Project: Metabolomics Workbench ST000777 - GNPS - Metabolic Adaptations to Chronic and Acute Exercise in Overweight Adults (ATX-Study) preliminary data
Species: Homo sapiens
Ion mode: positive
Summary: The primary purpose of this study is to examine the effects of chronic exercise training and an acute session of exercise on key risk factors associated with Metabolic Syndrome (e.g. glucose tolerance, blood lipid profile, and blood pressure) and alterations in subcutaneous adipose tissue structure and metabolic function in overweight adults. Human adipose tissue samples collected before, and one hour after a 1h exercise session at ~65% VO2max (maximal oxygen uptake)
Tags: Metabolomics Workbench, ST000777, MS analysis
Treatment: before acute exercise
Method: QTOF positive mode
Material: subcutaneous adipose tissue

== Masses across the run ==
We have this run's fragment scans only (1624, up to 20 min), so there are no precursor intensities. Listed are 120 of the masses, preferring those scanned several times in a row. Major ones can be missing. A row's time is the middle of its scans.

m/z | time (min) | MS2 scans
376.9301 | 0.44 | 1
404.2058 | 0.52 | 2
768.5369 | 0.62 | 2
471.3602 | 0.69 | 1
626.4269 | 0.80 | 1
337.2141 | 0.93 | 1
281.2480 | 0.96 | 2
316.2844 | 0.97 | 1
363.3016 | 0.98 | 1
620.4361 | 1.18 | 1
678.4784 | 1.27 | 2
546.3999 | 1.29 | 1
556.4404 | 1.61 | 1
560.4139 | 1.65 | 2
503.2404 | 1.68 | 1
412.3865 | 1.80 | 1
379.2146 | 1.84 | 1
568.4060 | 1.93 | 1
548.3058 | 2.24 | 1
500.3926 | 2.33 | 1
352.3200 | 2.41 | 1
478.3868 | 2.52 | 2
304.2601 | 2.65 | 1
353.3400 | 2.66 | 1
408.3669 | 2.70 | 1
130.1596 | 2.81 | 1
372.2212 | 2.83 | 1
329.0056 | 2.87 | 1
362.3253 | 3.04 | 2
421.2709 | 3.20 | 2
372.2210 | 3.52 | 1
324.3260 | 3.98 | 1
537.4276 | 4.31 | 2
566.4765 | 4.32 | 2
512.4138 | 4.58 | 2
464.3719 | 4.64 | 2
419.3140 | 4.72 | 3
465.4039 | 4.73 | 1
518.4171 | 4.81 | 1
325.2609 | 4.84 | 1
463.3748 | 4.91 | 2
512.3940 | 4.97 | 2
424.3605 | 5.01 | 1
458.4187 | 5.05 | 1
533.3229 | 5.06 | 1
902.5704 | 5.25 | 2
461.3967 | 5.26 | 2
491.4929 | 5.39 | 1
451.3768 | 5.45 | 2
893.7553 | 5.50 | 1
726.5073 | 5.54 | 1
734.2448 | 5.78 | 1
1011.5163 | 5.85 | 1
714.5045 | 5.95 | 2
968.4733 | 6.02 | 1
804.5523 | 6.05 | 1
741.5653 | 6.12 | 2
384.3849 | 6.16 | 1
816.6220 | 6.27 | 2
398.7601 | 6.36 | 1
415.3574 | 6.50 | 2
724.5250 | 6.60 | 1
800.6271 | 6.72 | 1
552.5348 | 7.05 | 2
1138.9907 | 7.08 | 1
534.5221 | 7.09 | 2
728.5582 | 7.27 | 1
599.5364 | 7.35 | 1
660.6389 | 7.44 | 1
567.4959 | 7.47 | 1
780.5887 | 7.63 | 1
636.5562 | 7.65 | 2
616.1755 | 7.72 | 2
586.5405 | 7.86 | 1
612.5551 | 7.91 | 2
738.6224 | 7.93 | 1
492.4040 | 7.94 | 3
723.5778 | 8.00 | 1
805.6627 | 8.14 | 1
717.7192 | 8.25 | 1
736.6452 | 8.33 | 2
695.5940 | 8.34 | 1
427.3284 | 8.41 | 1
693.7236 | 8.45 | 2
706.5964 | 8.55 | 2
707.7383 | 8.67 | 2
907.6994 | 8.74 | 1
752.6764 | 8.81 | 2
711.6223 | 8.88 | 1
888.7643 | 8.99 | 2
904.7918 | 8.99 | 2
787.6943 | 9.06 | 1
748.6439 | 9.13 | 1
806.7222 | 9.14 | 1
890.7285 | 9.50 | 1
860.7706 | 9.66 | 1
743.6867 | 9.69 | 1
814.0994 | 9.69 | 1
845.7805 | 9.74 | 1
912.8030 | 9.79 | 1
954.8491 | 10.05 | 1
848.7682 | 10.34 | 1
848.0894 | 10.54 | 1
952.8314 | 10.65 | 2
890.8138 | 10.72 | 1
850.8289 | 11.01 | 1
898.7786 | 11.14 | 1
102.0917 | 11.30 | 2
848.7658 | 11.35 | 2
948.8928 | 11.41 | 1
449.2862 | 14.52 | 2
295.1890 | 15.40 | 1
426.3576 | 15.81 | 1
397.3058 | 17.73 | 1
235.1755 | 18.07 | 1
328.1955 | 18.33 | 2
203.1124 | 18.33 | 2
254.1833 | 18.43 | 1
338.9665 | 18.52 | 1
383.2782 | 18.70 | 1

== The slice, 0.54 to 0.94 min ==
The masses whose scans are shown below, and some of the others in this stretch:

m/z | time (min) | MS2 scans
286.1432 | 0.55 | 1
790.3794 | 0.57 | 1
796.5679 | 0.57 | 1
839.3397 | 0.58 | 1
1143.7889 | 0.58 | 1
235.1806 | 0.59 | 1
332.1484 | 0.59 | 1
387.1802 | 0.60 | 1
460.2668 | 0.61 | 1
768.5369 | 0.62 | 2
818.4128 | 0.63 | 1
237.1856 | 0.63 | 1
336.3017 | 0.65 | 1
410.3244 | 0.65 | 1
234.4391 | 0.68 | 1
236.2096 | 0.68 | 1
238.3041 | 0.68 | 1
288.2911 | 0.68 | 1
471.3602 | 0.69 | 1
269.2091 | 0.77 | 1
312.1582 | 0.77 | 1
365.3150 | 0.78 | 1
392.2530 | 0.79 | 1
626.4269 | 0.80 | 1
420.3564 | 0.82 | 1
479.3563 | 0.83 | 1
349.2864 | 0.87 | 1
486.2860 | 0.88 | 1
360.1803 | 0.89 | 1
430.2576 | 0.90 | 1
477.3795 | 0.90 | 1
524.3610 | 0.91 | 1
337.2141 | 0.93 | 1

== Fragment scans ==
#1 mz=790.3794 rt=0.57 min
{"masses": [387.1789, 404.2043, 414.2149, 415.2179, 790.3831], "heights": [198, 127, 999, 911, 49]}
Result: Ion C44H56NO12+, likely [2M+NH4]+ of C22H26O6; structure open. This ion alone may not settle the call.
Annotated peaks:
387.1789 = C22H27O6+
414.2149 = C20H32NO8+
415.2179 = C17H35O11+
790.3831 = C44H56NO12+ (precursor)

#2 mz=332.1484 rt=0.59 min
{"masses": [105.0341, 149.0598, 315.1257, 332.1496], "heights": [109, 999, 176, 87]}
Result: [M+NH4]+ of C18H18O5, probably Diethylene glycol dibenzoate, O=C(OCCOCCOC(=O)c1ccccc1)c1ccccc1. Likely class: Benzene and substituted derivatives.
Chance of each structure for C18H18O5 [M+NH4]+:
Diethylene glycol dibenzoate, O=C(OCCOCCOC(=O)c1ccccc1)c1ccccc1 (0.87)
not listed (0.13)
Annotated peaks:
105.0341 = C7H5O+ benzoyl
149.0598 = C9H9O2+
315.1257 = C18H19O5+ loss of NH3
332.1496 = C18H22NO5+ (precursor)

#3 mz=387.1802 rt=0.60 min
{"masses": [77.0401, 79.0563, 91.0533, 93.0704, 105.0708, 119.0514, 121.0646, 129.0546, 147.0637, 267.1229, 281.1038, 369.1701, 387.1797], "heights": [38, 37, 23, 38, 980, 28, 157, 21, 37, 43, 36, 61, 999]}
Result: Ion C22H27O6+, likely [M+H]+ of C22H26O6; structure open.
Chance of each structure for C22H26O6 [M+H]+:
Cc1ccc(C2OC3COC(c4ccc(C)cc4)OC3C(C(O)CO)O2)cc1 (0.51)
Cc1ccc(C2OCC(C3OC(c4ccc(C)cc4)OC3C(O)CO)O2)cc1 (0.05)
Cc1ccc(C2OCC(C(O)C(O)C3COC(c4ccc(C)cc4)O3)O2)cc1 (0.04)
not listed (0.40)
Annotated peaks:
105.0708 = C8H9+
121.0646 = C8H9O+
267.1229 = C14H19O5+
369.1701 = C22H25O5+ loss of H2O
387.1797 = C22H27O6+ (precursor)

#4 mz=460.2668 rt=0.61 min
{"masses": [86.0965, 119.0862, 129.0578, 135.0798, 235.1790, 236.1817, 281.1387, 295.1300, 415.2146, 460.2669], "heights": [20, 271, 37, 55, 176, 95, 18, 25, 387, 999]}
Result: Tentative composition C26H38NO6+.
Annotated peaks:
86.0965 = C5H12N+
119.0862 = C9H11+
135.0798 = C9H11O+
281.1387 = C15H21O5+
415.2146 = C24H31O6+ loss of C2H7N
460.2669 = C26H38NO6+ (precursor)

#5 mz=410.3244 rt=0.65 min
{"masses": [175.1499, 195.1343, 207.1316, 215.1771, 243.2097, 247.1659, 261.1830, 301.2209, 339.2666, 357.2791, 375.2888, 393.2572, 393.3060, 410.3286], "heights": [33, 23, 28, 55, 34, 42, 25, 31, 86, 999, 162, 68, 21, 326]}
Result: Composition C24H44NO4+; not identified further. A better scan would help confirm this.
Chance of each structure for C24H40O4 [M+NH4]+:
Hyodeoxycholic acid, CC(CCC(=O)O)C1CCC2C3CC(O)C4CC(O)CCC4(C)C3CCC12C (0.10)
ChenoDeoxyCholic acid, CC(CCC(=O)O)C1CCC2C3C(O)CC4CC(O)CCC4(C)C3CCC12C (0.03)
not listed (0.87)
Annotated peaks:
339.2666 = C24H35O+
357.2791 = C24H37O2+ loss of 2 H2O + NH3
375.2888 = C24H39O3+ loss of H2O + NH3
410.3286 = C24H44NO4+ (precursor)

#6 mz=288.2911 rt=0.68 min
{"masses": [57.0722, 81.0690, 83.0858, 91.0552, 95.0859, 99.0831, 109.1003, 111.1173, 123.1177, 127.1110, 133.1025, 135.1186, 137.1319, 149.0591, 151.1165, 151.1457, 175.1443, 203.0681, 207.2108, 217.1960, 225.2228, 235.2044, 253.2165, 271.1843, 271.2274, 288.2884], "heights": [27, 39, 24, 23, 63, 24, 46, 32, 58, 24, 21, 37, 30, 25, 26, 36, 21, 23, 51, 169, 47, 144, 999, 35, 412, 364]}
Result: Tentative composition C17H38NO2+. Some main peaks are unassigned, so the spectrum may be mixed.

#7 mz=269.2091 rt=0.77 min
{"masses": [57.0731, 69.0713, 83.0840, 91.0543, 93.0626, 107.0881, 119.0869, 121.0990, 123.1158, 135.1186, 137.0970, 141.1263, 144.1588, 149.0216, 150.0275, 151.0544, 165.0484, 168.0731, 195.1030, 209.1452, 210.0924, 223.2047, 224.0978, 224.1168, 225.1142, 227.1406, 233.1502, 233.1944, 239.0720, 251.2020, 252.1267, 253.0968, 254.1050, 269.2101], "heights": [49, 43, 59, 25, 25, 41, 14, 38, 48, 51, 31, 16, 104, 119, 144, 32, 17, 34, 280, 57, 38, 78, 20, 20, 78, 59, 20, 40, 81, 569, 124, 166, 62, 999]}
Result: Tentative composition C16H29O3+. This spectrum alone may not be enough to confirm it.

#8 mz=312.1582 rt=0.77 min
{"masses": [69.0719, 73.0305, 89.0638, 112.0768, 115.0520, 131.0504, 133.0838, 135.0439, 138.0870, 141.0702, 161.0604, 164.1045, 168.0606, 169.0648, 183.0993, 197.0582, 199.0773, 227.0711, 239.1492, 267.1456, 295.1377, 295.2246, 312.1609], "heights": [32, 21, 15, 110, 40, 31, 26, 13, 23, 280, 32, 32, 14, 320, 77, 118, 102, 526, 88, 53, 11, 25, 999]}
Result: [M+H]+ of C19H21NO3, probably Piperettine, O=C(C=CC=CC=Cc1ccc2c(c1)OCO2)N1CCCCC1. Likely class: Benzodioxoles.
Chance of each structure for C19H21NO3 [M+H]+:
Piperettine, O=C(C=CC=CC=Cc1ccc2c(c1)OCO2)N1CCCCC1 (0.70)
not listed (0.30)
Annotated peaks:
112.0768 = C6H10NO+
131.0504 = C9H7O+
141.0702 = C11H9+
161.0604 = C10H9O2+
169.0648 = C12H9O+
199.0773 = C13H11O2+
227.0711 = C14H11O3+ loss of C5H11N
312.1609 = C19H22NO3+ (precursor)

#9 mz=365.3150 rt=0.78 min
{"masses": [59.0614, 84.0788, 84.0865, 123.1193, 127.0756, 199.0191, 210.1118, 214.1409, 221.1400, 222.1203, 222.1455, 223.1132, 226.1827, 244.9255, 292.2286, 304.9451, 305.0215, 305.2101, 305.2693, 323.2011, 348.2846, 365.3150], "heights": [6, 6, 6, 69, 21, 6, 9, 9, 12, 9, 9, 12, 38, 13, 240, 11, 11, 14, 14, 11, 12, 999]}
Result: Tentative formulas, best first: C22H41N2O2+ 0.78. Top candidate: [M+H]+ of C22H40N2O2. Under C22H41N2O2+: peaks explained: 292.2286 C18H30NO2+, 127.0756 C7H11O2+.

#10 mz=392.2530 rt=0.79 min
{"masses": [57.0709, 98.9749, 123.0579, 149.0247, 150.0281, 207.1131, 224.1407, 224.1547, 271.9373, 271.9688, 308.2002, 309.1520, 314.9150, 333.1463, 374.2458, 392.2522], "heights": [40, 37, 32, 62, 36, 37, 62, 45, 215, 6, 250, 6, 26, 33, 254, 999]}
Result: Ion C21H34N3O4+, likely [M+H]+ of C21H33N3O4; structure open.

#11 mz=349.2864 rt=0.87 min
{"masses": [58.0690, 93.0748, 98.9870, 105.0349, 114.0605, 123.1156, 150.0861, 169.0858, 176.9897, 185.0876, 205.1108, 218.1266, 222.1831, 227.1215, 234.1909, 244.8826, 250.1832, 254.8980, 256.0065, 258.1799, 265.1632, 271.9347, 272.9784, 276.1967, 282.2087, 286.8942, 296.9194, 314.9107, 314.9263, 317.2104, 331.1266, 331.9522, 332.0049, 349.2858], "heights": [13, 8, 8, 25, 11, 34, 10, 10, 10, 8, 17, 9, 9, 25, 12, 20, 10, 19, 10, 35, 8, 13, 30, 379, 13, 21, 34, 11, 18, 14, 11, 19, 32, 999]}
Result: Tentative composition C21H37N2O2+. A better scan would help confirm this.
Chance of each structure for C21H36N2O2 [M+H]+:
CCCCCCC=CC1CC(=O)N(C2CC(C)(C)NC(C)(C)C2)C1=O (0.07)
CC1(C)CC(NC(=O)CC23CC4CC(CC(O)(C4)C2)C3)CC(C)(C)N1 (in silico) (0.05)
not listed (0.88)
Annotated peaks:
105.0349 = C7H5O+
276.1967 = C17H26NO2+ loss of C4H11N
349.2858 = C21H37N2O2+ (precursor)

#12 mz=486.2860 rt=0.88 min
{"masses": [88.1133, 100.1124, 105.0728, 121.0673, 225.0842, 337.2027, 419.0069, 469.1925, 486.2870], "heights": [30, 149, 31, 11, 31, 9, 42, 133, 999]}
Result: Fragments with one fitting formula: 100.1124 C6H14N+, 88.1133 C5H14N+.

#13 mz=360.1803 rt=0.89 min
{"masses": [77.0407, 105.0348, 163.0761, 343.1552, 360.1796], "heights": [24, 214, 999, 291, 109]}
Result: Tentatively Di(propylene glycol) dibenzoate, CC(COCC(C)OC(=O)c1ccccc1)OC(=O)c1ccccc1 or a related isomer (C20H22O5, [M+NH4]+).
Chance of each structure for C20H22O5 [M+NH4]+:
Di(propylene glycol) dibenzoate, CC(COCC(C)OC(=O)c1ccccc1)OC(=O)c1ccccc1 (0.40)
3-(3-benzoyloxypropoxy)propyl benzoate, O=C(OCCCOCCCOC(=O)c1ccccc1)c1ccccc1 (0.08)
2-(2-benzoyloxypropoxy)propyl benzoate, CC(COC(=O)c1ccccc1)OCC(C)OC(=O)c1ccccc1 (0.04)
2-(1-benzoyloxypropan-2-yloxy)propyl benzoate, CC(COC(=O)c1ccccc1)OC(C)COC(=O)c1ccccc1 (0.03)
not listed (0.45)
Annotated peaks:
105.0348 = C7H5O+
163.0761 = C10H11O2+
343.1552 = C20H23O5+ loss of NH3
360.1796 = C20H26NO5+ (precursor)

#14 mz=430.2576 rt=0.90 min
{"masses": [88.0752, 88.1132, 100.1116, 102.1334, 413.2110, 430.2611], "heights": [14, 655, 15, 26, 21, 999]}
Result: Fragments with one fitting formula: 88.1132 C5H14N+. Tentative formulas, best first: C25H36NO5+ 0.41.

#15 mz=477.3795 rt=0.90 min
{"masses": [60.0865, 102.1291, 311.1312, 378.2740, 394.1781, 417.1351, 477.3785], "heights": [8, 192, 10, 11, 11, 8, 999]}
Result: Fragments with one fitting formula: 102.1291 C6H16N+. Tentative formulas, best first: C27H49N4O3+ 0.11.

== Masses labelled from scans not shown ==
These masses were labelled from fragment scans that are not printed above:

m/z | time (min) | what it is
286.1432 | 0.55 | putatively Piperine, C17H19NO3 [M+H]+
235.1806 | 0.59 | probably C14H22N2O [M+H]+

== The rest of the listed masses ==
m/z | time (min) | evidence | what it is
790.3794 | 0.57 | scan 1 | probably C22H26O6 [2M+NH4]+
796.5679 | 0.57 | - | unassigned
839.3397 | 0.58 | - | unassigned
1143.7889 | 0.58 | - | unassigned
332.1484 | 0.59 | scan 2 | likely Diethylene glycol dibenzoate, C18H18O5 [M+NH4]+, usually a lab contaminant
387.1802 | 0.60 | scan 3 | probably C22H26O6 [M+H]+
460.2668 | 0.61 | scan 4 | tentatively C26H38NO6+
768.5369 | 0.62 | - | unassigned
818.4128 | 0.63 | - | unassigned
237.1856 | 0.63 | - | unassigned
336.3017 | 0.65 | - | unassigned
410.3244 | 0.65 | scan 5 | probably C24H44NO4+
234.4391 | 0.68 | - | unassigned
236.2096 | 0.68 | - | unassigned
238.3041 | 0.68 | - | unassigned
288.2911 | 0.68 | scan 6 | tentatively C17H38NO2+ (the spectrum may be mixed)
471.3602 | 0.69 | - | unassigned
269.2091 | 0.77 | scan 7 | tentatively C16H29O3+
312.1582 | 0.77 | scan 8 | likely Piperettine, C19H21NO3 [M+H]+
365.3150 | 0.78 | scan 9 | unassigned
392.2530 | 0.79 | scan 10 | probably C21H33N3O4 [M+H]+
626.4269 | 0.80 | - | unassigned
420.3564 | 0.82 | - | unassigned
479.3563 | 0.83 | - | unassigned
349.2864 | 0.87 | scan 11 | tentatively C21H37N2O2+
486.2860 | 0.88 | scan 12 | unassigned
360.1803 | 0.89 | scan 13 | tentatively Di(propylene glycol) dibenzoate or an isomer, C20H22O5 [M+NH4]+, usually a lab contaminant
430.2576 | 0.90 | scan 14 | unassigned
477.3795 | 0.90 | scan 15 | unassigned
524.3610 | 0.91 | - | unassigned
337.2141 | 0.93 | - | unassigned